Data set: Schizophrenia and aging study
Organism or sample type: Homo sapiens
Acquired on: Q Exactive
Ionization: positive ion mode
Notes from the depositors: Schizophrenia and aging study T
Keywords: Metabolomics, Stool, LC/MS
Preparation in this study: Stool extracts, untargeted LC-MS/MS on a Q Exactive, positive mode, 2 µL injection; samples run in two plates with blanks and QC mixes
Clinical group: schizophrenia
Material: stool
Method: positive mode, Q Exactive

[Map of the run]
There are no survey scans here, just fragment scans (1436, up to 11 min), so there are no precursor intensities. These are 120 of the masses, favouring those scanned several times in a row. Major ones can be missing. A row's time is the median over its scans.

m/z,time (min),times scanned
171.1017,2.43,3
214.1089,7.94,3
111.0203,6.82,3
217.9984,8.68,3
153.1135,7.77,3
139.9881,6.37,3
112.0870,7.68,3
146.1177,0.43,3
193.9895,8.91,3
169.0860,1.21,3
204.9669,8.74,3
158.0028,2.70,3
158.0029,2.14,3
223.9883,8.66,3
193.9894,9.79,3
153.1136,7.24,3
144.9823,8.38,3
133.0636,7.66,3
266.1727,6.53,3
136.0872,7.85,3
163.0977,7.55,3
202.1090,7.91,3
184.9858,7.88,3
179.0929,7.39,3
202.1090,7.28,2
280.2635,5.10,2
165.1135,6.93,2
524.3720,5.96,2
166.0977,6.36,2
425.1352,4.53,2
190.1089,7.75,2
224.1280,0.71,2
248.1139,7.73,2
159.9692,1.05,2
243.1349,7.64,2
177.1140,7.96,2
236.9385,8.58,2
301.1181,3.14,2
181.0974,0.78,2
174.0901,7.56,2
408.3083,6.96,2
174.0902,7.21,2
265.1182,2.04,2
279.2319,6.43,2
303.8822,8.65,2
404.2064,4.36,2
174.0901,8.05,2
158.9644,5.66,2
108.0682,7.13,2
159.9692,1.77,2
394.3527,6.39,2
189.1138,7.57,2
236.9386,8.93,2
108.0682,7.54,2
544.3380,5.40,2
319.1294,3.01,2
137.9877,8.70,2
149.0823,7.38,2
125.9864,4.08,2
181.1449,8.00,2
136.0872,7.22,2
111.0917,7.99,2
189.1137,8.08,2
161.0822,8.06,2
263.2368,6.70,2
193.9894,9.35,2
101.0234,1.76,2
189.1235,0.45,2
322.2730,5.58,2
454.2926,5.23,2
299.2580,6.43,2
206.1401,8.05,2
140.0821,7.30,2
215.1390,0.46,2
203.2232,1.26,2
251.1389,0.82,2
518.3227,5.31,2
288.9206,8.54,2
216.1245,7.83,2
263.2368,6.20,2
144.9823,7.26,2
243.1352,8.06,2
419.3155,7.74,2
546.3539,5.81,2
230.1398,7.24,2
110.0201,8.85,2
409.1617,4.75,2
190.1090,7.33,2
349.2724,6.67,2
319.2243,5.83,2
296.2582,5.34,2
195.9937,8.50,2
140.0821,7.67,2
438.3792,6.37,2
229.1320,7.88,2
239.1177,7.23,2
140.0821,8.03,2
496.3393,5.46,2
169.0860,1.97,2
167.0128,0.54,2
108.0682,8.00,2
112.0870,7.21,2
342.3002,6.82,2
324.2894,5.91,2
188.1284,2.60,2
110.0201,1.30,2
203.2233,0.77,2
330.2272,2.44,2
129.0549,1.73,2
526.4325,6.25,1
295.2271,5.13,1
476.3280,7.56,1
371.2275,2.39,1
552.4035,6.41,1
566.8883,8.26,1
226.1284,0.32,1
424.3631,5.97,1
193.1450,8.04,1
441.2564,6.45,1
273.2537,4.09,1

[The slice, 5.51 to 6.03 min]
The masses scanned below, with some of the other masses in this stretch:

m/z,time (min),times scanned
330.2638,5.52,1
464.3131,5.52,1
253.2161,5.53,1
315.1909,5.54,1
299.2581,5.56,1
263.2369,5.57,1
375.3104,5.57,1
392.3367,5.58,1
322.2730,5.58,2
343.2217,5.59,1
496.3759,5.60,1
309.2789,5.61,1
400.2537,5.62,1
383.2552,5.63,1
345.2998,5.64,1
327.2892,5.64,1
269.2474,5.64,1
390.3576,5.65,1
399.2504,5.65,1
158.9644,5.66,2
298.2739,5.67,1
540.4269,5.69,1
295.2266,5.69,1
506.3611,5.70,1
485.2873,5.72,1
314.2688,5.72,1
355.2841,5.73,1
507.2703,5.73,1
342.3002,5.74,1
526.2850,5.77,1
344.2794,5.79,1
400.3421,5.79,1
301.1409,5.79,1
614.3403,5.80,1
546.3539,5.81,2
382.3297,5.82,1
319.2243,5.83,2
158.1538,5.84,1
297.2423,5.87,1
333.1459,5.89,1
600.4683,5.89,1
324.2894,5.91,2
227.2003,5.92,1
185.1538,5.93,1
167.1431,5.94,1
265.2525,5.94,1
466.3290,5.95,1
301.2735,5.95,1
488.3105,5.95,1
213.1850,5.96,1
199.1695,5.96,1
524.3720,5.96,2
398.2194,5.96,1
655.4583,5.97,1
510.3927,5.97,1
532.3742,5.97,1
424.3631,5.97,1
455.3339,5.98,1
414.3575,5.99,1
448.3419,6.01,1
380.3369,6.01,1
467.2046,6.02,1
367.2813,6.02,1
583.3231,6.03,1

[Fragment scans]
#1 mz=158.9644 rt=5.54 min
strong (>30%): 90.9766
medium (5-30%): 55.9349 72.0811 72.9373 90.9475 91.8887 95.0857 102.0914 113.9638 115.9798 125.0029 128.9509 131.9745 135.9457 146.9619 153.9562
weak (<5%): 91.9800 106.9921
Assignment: Likely salt cluster ion.

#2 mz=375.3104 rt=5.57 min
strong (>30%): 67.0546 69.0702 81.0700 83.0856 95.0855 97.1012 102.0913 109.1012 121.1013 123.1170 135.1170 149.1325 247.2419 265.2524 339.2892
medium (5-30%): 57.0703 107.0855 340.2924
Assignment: Likely the lipid MG 18:0;O (C21H42O5, [M+H]+).
Fragment ions: 57.0703 C4H9+ | 67.0546 C5H7+ | 69.0702 C5H9+ | 81.0700 C6H9+ | 83.0856 C6H11+ | 95.0855 C7H11+ | 97.1012 C7H13+ | 107.0855 C8H11+ | 109.1012 C8H13+ | 121.1013 C9H13+ | 123.1170 C9H15+ | 135.1170 C10H15+ | 149.1325 C11H17+ | 247.2419 C18H31+ | 265.2524 C18H33O+ | 339.2892 C21H39O3+ loss of 2 H2O

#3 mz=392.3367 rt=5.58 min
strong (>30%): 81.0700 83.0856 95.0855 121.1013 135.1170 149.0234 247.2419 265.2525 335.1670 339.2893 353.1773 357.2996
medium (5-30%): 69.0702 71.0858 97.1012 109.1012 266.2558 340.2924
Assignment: Appears at about the same time as scan 2, and the two masses fit one molecule, C21H42O5, as [M+H]+ there and [M+NH4]+ here. Likely the lipid MG 18:0;O (C21H42O5, [M+NH4]+).
Fragment ions: 69.0702 C5H9+ | 71.0858 C5H11+ | 81.0700 C6H9+ | 83.0856 C6H11+ | 95.0855 C7H11+ | 97.1012 C7H13+ | 109.1012 C8H13+ | 121.1013 C9H13+ | 135.1170 C10H15+ | 247.2419 C18H31+ | 265.2525 C18H33O+ | 339.2893 C21H39O3+ loss of 2 H2O + NH3 | 357.2996 C21H41O4+ loss of H2O + NH3

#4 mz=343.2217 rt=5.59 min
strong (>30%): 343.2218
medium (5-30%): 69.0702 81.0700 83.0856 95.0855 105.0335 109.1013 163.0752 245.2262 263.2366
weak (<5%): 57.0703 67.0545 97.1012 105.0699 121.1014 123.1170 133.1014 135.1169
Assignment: Low-mass fragments fit 135.1169 C10H15+, 133.1014 C10H13+, 123.1170 C9H15+, 121.1014 C9H13+, 109.1013 C8H13+, 105.0699 C8H9+, 97.1012 C7H13+, 95.0855 C7H11+, 83.0856 C6H11+, 81.0700 C6H9+, 69.0702 C5H9+, 67.0545 C5H7+, 57.0703 C4H9+. Formula candidates: C17H31N2O5+, score 0.12. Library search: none.

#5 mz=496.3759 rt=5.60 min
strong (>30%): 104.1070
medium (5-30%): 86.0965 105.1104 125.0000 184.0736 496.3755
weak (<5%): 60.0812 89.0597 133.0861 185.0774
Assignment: Likely the lipid LPC O-17:0 (C25H54NO6P, [M+H]+).
Fragment ions: 86.0965 C5H12N+ | 104.1070 C5H14NO+ | 125.0000 C2H6O4P+ | 184.0736 C5H15NO4P+ | 496.3755 C25H55NO6P+ precursor

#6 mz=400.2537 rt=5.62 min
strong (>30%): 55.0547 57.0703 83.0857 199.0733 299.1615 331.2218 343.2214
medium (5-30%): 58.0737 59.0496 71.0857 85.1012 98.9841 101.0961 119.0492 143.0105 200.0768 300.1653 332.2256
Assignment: Tentatively Tri(butoxyethyl)phosphate, CCCCOCCOP(=O)(OCCOCCCC)OCCOCCCC (C18H39O7P, [M+H]+). What was isolated is the M+1 isotope of that ion.

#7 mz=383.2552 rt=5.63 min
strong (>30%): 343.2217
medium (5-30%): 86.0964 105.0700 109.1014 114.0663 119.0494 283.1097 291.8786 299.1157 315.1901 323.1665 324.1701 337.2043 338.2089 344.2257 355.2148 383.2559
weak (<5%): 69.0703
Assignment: Low-mass fragments fit 114.0663 C4H8N3O+, 109.1014 C8H13+, 105.0700 C8H9+, 86.0964 C5H12N+. Formula: undetermined. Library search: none.

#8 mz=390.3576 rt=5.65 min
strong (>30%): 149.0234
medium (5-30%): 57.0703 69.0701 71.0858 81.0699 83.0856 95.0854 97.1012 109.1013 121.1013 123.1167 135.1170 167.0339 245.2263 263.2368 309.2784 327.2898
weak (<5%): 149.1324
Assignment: Low-mass fragments fit 135.1170 C10H15+, 123.1167 C9H15+, 121.1013 C9H13+, 109.1013 C8H13+, 97.1012 C7H13+, 95.0854 C7H11+, 83.0856 C6H11+, 81.0699 C6H9+, 71.0858 C5H11+, 69.0701 C5H9+, 57.0703 C4H9+. Formula: undetermined. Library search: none.

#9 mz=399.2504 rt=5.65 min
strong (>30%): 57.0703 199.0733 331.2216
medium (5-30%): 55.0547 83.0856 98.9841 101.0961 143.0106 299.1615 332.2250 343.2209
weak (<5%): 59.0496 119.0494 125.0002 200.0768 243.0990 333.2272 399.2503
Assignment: Ion formula probably C18H40O7P+.
Fragment ions: 55.0547 C4H7+ | 57.0703 C4H9+ | 59.0496 C3H7O+ | 83.0856 C6H11+ | 98.9841 H4O4P+ | 101.0961 C6H13O+ | 143.0106 C2H8O5P+ | 199.0733 C6H16O5P+ | 299.1615 C12H28O6P+ loss of C6H12O | 399.2503 C18H40O7P+ precursor

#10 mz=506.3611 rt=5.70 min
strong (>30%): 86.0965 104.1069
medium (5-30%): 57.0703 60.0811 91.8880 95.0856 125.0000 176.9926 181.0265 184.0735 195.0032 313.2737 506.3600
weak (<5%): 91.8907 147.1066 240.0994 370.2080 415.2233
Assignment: Likely formula C26H52NO6P ([M+H]+, ion C26H53NO6P+). Class: Glycerophospholipids.
Fragment ions: 57.0703 C4H9+ | 60.0811 C3H10N+ | 86.0965 C5H12N+ | 95.0856 C7H11+ | 104.1069 C5H14NO+ | 125.0000 C2H6O4P+ | 181.0265 C5H10O5P+ | 184.0735 C5H15NO4P+ | 313.2737 C19H37O3+ loss of C7H16NO3P | 506.3600 C26H53NO6P+ precursor

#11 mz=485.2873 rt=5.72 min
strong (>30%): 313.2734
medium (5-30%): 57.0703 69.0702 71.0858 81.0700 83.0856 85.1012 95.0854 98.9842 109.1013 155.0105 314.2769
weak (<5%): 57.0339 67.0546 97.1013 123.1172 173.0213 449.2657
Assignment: [M+H]+ of C22H45O9P. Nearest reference: LPG 16:0; the fit is partial.
Fragment ions: 109.1013 C8H13+ | 155.0105 C3H8O5P+ | 173.0213 C3H10O6P+ | 313.2734 C19H37O3+ loss of C3H9O6P | 449.2657 C22H42O7P+ loss of 2 H2O

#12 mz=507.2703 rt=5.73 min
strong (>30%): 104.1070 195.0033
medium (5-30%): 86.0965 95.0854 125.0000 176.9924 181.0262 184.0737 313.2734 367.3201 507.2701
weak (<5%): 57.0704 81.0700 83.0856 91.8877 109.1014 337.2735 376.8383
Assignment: Comes out with scan 11, and together they fit one molecule, C22H45O9P, as [M+H]+ there and [M+Na]+ here. Without that clue: Low-mass fragments fit 104.1070 C5H14NO+, 95.0854 C7H11+, 86.0965 C5H12N+. Commonly read as 104.1070 (choline), though other structures fit. Formula: undetermined. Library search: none.

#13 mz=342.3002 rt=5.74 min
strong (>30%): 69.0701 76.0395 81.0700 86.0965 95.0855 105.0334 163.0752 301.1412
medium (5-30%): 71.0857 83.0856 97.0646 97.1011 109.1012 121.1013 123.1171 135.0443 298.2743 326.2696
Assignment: Likely N-octadecanoyl-glycine, CCCCCCCCCCCCCCCCCC(=O)NCC(=O)O or a close isomer (C20H39NO3, [M+H]+).
Candidates for C20H39NO3 [M+H]+, with the chance of each: N-octadecanoyl-glycine, CCCCCCCCCCCCCCCCCC(=O)NCC(=O)O: 47% | none of these: 53%
Fragment ions: 69.0701 C5H9+ | 71.0857 C5H11+ | 76.0395 C2H6NO2+ | 81.0700 C6H9+ | 83.0856 C6H11+ | 86.0965 C5H12N+ | 95.0855 C7H11+ | 97.0646 C6H9O+ | 97.1011 C7H13+ | 105.0334 C7H5O+ | 109.1012 C8H13+ | 121.1013 C9H13+ | 123.1171 C9H15+ | 298.2743 C18H36NO2+ loss of C2H4O | 326.2696 C19H36NO3+ loss of CH4

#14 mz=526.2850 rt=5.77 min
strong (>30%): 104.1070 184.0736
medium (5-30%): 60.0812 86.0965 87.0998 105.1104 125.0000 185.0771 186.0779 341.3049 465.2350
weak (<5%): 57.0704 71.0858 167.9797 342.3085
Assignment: Low-mass fragments fit 104.1070 C5H14NO+, 86.0965 C5H12N+, 60.0812 C3H10N+. Commonly read as 104.1070 (choline), though other structures fit. Formula: undetermined. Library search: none.

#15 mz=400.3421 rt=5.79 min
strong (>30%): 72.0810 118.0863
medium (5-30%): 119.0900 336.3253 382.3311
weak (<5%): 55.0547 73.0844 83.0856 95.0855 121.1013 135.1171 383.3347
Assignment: Composition C23H46NO4+; not identified further. Class: Carboxylic acids and derivatives.
Fragment ions: 72.0810 C4H10N+ | 118.0863 C5H12NO2+ | 336.3253 C22H42NO+ loss of CH2O2 + H2O | 382.3311 C23H44NO3+ loss of H2O

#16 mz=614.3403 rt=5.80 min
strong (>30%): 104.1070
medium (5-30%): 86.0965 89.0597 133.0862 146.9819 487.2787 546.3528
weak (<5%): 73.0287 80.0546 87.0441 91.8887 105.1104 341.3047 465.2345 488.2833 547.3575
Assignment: Low-mass fragments fit 133.0862 C6H13O3+, 104.1070 C5H14NO+, 89.0597 C4H9O2+, 86.0965 C5H12N+. Commonly read as 104.1070 (choline), though other structures fit. Formula: undetermined. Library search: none.

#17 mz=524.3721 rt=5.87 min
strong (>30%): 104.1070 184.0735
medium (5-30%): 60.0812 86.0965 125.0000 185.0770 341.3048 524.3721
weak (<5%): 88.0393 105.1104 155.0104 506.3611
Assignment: lysophosphatidylcholine; LPC 18:0; C26H54NO7P; [M+H]+.
Fragment ions: 60.0812 C3H10N+ | 86.0965 C5H12N+ | 104.1070 C5H14NO+ | 125.0000 C2H6O4P+ | 184.0735 C5H15NO4P+ | 341.3048 C21H41O3+ loss of C5H14NO4P | 524.3721 C26H55NO7P+ precursor

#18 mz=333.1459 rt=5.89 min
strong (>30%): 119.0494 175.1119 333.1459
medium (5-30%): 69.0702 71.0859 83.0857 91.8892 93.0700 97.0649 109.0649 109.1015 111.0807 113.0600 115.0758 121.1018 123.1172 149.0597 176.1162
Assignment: Low-mass fragments fit 123.1172 C9H15+, 115.0758 C6H11O2+, 113.0600 C6H9O2+, 111.0807 C7H11O+, 109.1015 C8H13+, 109.0649 C7H9O+, 97.0649 C6H9O+, 93.0700 C7H9+, 83.0857 C6H11+, 71.0859 C5H11+, 69.0702 C5H9+. Formula candidates: C15H26O6P+, score 0.29. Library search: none.

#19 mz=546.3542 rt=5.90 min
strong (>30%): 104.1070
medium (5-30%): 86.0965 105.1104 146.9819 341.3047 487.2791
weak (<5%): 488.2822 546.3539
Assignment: Likely formula C26H54NO7P ([M+Na]+, ion C26H54NNaO7P+). Class: Glycerophospholipids.
Fragment ions: 86.0965 C5H12N+ | 104.1070 C5H14NO+ | 146.9819 C2H5NaO4P+ | 341.3047 C21H41O3+ | 487.2791 C23H45NaO7P+ loss of C3H9N | 546.3539 C26H54NNaO7P+ precursor

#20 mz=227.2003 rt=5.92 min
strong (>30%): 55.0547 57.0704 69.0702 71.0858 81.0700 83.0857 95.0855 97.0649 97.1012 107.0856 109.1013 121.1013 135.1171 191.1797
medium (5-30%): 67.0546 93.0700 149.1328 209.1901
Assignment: Likely formula C14H26O2 ([M+H]+, ion C14H27O2+).
Fragment ions: 55.0547 C4H7+ loss of C10H20O2 | 57.0704 C4H9+ loss of C10H18O2 | 67.0546 C5H7+ loss of C9H20O2 | 69.0702 C5H9+ loss of C9H18O2 | 71.0858 C5H11+ loss of C9H16O2 | 81.0700 C6H9+ loss of C8H18O2 | 83.0857 C6H11+ loss of C8H16O2 | 93.0700 C7H9+ | 95.0855 C7H11+ loss of C7H16O2 | 97.0649 C6H9O+ loss of C8H18O | 97.1012 C7H13+ loss of C7H14O2 | 107.0856 C8H11+ | 109.1013 C8H13+ loss of C6H14O2 | 121.1013 C9H13+ | 149.1328 C11H17+ | 191.1797 C14H23+ loss of 2 H2O | 209.1901 C14H25O+ loss of H2O

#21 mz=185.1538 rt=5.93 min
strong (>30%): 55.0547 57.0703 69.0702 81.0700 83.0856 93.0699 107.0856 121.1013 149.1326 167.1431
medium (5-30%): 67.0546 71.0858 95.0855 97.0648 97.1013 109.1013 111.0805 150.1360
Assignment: Likely delta-Undecalactone, CCCCCCC1CCCC(=O)O1 or a close isomer (C11H20O2, [M+H]+).
Candidates, with the chance of each: delta-Undecalactone, CCCCCCC1CCCC(=O)O1 as [M+H]+: 16% | 11-hydroxyundecanoic acid, O=C(O)CCCCCCCCCCO as [M+H-H2O]+: 6% | CCCCCCC1(C)CCC(=O)O1 as [M+H]+: 4% | none of these: 74%
Fragment ions: 55.0547 C4H7+ loss of C7H14O2 | 57.0703 C4H9+ loss of C7H12O2 | 67.0546 C5H7+ loss of C6H14O2 | 69.0702 C5H9+ loss of C6H12O2 | 71.0858 C5H11+ loss of C6H10O2 | 81.0700 C6H9+ loss of C5H12O2 | 83.0856 C6H11+ loss of C5H10O2 | 93.0699 C7H9+ | 95.0855 C7H11+ loss of C4H10O2 | 97.0648 C6H9O+ loss of C5H12O | 97.1013 C7H13+ loss of C4H8O2 | 107.0856 C8H11+ | 109.1013 C8H13+ loss of C3H8O2 | 111.0805 C7H11O+ loss of C4H10O | 121.1013 C9H13+ | 149.1326 C11H17+ loss of 2 H2O | 167.1431 C11H19O+ loss of H2O

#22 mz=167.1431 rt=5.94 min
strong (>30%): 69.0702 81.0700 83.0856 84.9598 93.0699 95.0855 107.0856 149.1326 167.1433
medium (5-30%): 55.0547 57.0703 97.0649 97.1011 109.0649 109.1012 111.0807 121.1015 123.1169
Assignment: Appears at about the same time as scan 21, and together they fit one molecule, C11H20O2, as [M+H]+ there and [M+H-H2O]+ here. That would make the ion C11H19O+.
Fragment ions: 55.0547 C4H7+ loss of C7H12O | 57.0703 C4H9+ loss of C7H10O | 69.0702 C5H9+ loss of C6H10O | 81.0700 C6H9+ loss of C5H10O | 83.0856 C6H11+ loss of C5H8O | 93.0699 C7H9+ loss of C4H10O | 95.0855 C7H11+ loss of C4H8O | 97.0649 C6H9O+ loss of C5H10 | 97.1011 C7H13+ loss of C4H6O | 107.0856 C8H11+ loss of C3H8O | 109.0649 C7H9O+ loss of C4H10 | 109.1012 C8H13+ loss of C3H6O | 111.0807 C7H11O+ loss of C4H8 | 121.1015 C9H13+ loss of C2H6O | 123.1169 C9H15+ loss of C2H4O | 149.1326 C11H17+ loss of H2O | 167.1433 C11H19O+ precursor

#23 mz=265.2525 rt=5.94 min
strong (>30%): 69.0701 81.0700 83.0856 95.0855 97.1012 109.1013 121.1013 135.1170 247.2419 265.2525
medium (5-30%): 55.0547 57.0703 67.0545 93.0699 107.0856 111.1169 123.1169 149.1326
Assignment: Composition C18H33O+; not identified further. Class: Fatty Acyls.
Fragment ions: 55.0547 C4H7+ | 57.0703 C4H9+ | 67.0545 C5H7+ loss of C13H26O | 69.0701 C5H9+ loss of C13H24O | 81.0700 C6H9+ loss of C12H24O | 83.0856 C6H11+ loss of C12H22O | 93.0699 C7H9+ loss of C11H24O | 95.0855 C7H11+ loss of C11H22O | 97.1012 C7H13+ loss of C11H20O | 107.0856 C8H11+ loss of C10H22O | 109.1013 C8H13+ loss of C10H20O | 111.1169 C8H15+ loss of C10H18O | 121.1013 C9H13+ loss of C9H20O | 123.1169 C9H15+ loss of C9H18O | 135.1170 C10H15+ loss of C8H18O | 149.1326 C11H17+ loss of C7H16O | 247.2419 C18H31+ loss of H2O | 265.2525 C18H33O+ precursor

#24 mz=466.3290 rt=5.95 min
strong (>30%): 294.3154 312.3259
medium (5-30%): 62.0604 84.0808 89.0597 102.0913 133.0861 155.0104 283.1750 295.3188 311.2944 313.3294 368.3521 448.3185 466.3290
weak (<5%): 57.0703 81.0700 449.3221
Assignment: Likely formula C23H48NO6P ([M+H]+, ion C23H49NO6P+).
Fragment ions: 57.0703 C4H9+ | 62.0604 C2H8NO+ | 81.0700 C6H9+ | 84.0808 C5H10N+ | 102.0913 C5H12NO+ | 155.0104 C3H8O5P+ | 294.3154 C20H40N+ loss of C3H9O6P | 311.2944 C20H39O2+ loss of C3H10NO4P | 312.3259 C20H42NO+ loss of C3H7O5P | 368.3521 C23H46NO2+ loss of H3PO4 | 448.3185 C23H47NO5P+ loss of H2O | 466.3290 C23H49NO6P+ precursor

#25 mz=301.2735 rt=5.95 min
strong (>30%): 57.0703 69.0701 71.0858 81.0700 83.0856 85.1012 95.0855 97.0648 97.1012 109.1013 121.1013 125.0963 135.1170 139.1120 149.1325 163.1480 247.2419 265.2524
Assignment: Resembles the [M+H]+ spectrum of 16-hydroxypalmitic acid (O=C(O)CCCCCCCCCCCCCCCO, m/z 273.2424); the precursor differs by +C2H4. (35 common, 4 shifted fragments) Ion C18H37O3+, neutral C18H36O3. Likely change: C2H4 more (chain two carbons longer, or two methyls).
Fragment ions: 57.0703 C4H9+ | 69.0701 C5H9+ | 71.0858 C5H11+ | 81.0700 C6H9+ | 83.0856 C6H11+ | 85.1012 C6H13+ | 95.0855 C7H11+ | 97.0648 C6H9O+ | 97.1012 C7H13+ | 109.1013 C8H13+ | 121.1013 C9H13+ | 125.0963 C8H13O+ | 135.1170 C10H15+ | 139.1120 C9H15O+ | 149.1325 C11H17+ | 163.1480 C12H19+ | 247.2419 C18H31+ loss of 3 H2O | 265.2524 C18H33O+ loss of 2 H2O

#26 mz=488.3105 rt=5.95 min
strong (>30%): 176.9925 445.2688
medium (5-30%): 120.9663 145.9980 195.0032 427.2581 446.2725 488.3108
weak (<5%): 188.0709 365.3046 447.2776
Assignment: Elutes with scan 24, and the two masses fit one molecule, C23H48NO6P, as [M+H]+ there and [M+Na]+ here. Likely the lipid LPE O-18:1 (C23H48NO6P, [M+Na]+).
Fragment ions: 145.9980 C2H6NNaO3P+ | 176.9925 C3H7NaO5P+ | 195.0032 C3H9NaO6P+ | 427.2581 C21H41NaO5P+ loss of C2H7NO | 445.2688 C21H43NaO6P+ loss of C2H5N | 488.3108 C23H48NNaO6P+ precursor

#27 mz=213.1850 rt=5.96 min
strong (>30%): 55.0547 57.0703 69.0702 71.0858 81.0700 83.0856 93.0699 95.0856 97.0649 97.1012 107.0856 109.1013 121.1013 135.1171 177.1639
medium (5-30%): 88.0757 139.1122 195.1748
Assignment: Composition C13H25O2+; not identified further.
Candidates, with the chance of each: 13-Hydroxytridecanoic acid, O=C(O)CCCCCCCCCCCCO as [M+H-H2O]+: 4% | delta-Tridecalactone, CCCCCCCCC1CCCC(=O)O1 as [M+H]+: 4% | 8-hydroxytridecanoic acid, CCCCCC(O)CCCCCCC(=O)O as [M+H-H2O]+: 3% | none of these: 89%
Fragment ions: 55.0547 C4H7+ loss of C9H18O2 | 57.0703 C4H9+ loss of C9H16O2 | 69.0702 C5H9+ loss of C8H16O2 | 71.0858 C5H11+ loss of C8H14O2 | 81.0700 C6H9+ loss of C7H16O2 | 83.0856 C6H11+ loss of C7H14O2 | 93.0699 C7H9+ | 95.0856 C7H11+ loss of C6H14O2 | 97.0649 C6H9O+ loss of C7H16O | 97.1012 C7H13+ loss of C6H12O2 | 107.0856 C8H11+ | 109.1013 C8H13+ loss of C5H12O2 | 135.1171 C10H15+ | 139.1122 C9H15O+ loss of C4H10O | 177.1639 C13H21+ loss of 2 H2O | 195.1748 C13H23O+ loss of H2O

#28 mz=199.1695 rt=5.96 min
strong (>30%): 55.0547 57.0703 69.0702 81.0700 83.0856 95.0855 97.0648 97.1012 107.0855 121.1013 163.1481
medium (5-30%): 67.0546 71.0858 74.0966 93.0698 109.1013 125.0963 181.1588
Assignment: Composition C12H23O2+; not identified further.
Fragment ions: 55.0547 C4H7+ loss of C8H16O2 | 57.0703 C4H9+ loss of C8H14O2 | 67.0546 C5H7+ loss of C7H16O2 | 69.0702 C5H9+ loss of C7H14O2 | 71.0858 C5H11+ loss of C7H12O2 | 81.0700 C6H9+ loss of C6H14O2 | 83.0856 C6H11+ loss of C6H12O2 | 93.0698 C7H9+ | 95.0855 C7H11+ loss of C5H12O2 | 97.0648 C6H9O+ loss of C6H14O | 97.1012 C7H13+ loss of C5H10O2 | 107.0855 C8H11+ | 109.1013 C8H13+ loss of C4H10O2 | 121.1013 C9H13+ | 125.0963 C8H13O+ loss of C4H10O | 163.1481 C12H19+ loss of 2 H2O | 181.1588 C12H21O+ loss of H2O

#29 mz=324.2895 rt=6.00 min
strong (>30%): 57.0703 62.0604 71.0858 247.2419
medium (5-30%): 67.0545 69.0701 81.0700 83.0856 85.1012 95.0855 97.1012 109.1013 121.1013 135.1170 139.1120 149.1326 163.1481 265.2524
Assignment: NAE 18:2, C20H37NO2, [M+H]+; N-acylethanolamine by its class-specific fragments.
Fragment ions: 57.0703 C4H9+ | 62.0604 C2H8NO+ | 67.0545 C5H7+ | 69.0701 C5H9+ | 71.0858 C5H11+ | 81.0700 C6H9+ | 83.0856 C6H11+ | 85.1012 C6H13+ | 95.0855 C7H11+ | 97.1012 C7H13+ | 109.1013 C8H13+ | 121.1013 C9H13+ | 135.1170 C10H15+ loss of C10H23NO2 | 139.1120 C9H15O+ loss of C11H23NO | 149.1326 C11H17+ loss of C9H21NO2 | 163.1481 C12H19+ loss of C8H19NO2 | 247.2419 C18H31+ loss of C2H7NO2 | 265.2524 C18H33O+ loss of C2H5NO

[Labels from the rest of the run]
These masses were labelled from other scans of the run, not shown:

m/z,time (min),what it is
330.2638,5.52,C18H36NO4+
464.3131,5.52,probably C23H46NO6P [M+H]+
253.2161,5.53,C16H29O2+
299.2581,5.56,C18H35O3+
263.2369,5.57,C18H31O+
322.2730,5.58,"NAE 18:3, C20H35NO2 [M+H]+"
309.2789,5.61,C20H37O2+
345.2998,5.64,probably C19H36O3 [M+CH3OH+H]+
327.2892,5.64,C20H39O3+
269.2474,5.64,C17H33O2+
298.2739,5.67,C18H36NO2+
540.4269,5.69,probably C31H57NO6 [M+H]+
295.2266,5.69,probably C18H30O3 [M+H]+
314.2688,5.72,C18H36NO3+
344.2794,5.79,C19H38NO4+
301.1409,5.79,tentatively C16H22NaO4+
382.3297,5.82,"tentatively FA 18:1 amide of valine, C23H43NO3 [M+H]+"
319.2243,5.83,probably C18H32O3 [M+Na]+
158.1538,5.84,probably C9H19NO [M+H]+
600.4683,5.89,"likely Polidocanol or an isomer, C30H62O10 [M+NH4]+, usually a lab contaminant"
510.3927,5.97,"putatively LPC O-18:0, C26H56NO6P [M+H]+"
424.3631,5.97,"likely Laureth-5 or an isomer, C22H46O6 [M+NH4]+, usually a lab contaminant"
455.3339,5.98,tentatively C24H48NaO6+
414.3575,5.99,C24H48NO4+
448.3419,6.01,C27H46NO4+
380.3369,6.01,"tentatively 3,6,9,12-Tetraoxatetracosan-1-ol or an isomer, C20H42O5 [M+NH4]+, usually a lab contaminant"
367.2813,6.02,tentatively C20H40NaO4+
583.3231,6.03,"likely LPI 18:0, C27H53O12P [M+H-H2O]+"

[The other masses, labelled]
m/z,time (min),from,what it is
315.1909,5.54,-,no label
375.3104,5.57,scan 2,"likely MG 18:0;O, C21H42O5 [M+H]+"
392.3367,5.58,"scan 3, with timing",probably [M+NH4]+ of the molecule that gives 375.3104 (likely MG 18:0;O)
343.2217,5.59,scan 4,no label
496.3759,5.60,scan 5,"likely LPC O-17:0, C25H54NO6P [M+H]+"
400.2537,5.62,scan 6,perhaps an isotope peak of C18H40O7P+
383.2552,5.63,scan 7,no label
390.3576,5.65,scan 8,no label
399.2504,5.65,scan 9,tentatively C18H40O7P+
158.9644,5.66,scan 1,probably a salt cluster ion
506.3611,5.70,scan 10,probably C26H52NO6P [M+H]+
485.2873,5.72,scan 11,"tentatively LPG 16:0 or an isomer, C22H45O9P [M+H]+"
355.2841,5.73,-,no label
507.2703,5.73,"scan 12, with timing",probably [M+Na]+ of the molecule that gives 485.2873 (tentatively LPG 16:0 or an isomer)
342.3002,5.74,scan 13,"likely N-octadecanoyl-glycine or an isomer, C20H39NO3 [M+H]+"
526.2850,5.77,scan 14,no label
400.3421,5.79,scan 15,C23H46NO4+
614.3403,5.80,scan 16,no label
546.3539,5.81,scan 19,probably C26H54NO7P [M+Na]+
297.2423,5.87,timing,probably [M+H]+ of the molecule that gives 319.2243 (C18H32O3)
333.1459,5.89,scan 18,no label
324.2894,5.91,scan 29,"NAE 18:2, C20H37NO2 [M+H]+"
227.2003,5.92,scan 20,probably C14H26O2 [M+H]+
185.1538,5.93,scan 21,"likely delta-Undecalactone or an isomer, C11H20O2 [M+H]+"
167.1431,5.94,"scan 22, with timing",probably [M+H-H2O]+ of the molecule that gives 185.1538 (likely delta-Undecalactone or an isomer)
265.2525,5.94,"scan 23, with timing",probably [M+H-2H2O]+ of the molecule that gives 301.2735 (C18H36O3)
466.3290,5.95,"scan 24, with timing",probably [M+H]+ of the molecule that gives 488.3105 (likely LPE O-18:1)
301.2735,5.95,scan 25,probably C18H36O3 [M+H]+
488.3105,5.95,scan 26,"likely LPE O-18:1, C23H48NO6P [M+Na]+"
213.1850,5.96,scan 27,C13H25O2+
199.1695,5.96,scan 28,C12H23O2+
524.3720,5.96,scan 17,"LPC 18:0, C26H54NO7P [M+H]+"
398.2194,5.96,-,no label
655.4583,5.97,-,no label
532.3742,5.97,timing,probably [M+Na]+ of the molecule that gives 510.3927 (putatively LPC O-18:0)
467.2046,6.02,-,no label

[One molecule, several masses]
- At 5.57 min, 2 masses probably come from one molecule, likely MG 18:0;O (C21H42O5): 375.3104 [M+H]+ and 392.3367 [M+NH4]+.
- At 5.72 min, 2 masses probably come from one molecule, tentatively LPG 16:0 or an isomer (C22H45O9P): 485.2873 [M+H]+ and 507.2703 [M+Na]+.
- At 5.83 min, 2 masses probably come from one molecule, C18H32O3: 319.2243 [M+Na]+ and 297.2423 [M+H]+.
- At 5.93 min, 2 masses probably come from one molecule, likely delta-Undecalactone or an isomer (C11H20O2): 185.1538 [M+H]+ and 167.1431 [M+H-H2O]+.
- At 5.95 min, 2 masses probably come from one molecule, C18H36O3: 301.2735 [M+H]+ and 265.2525 [M+H-2H2O]+.
- At 5.95 min, 2 masses probably come from one molecule, likely LPE O-18:1 (C23H48NO6P): 488.3105 [M+Na]+ and 466.3290 [M+H]+.
- At 5.97 min, 2 masses probably come from one molecule, putatively LPC O-18:0 (C26H56NO6P): 510.3927 [M+H]+ and 532.3742 [M+Na]+.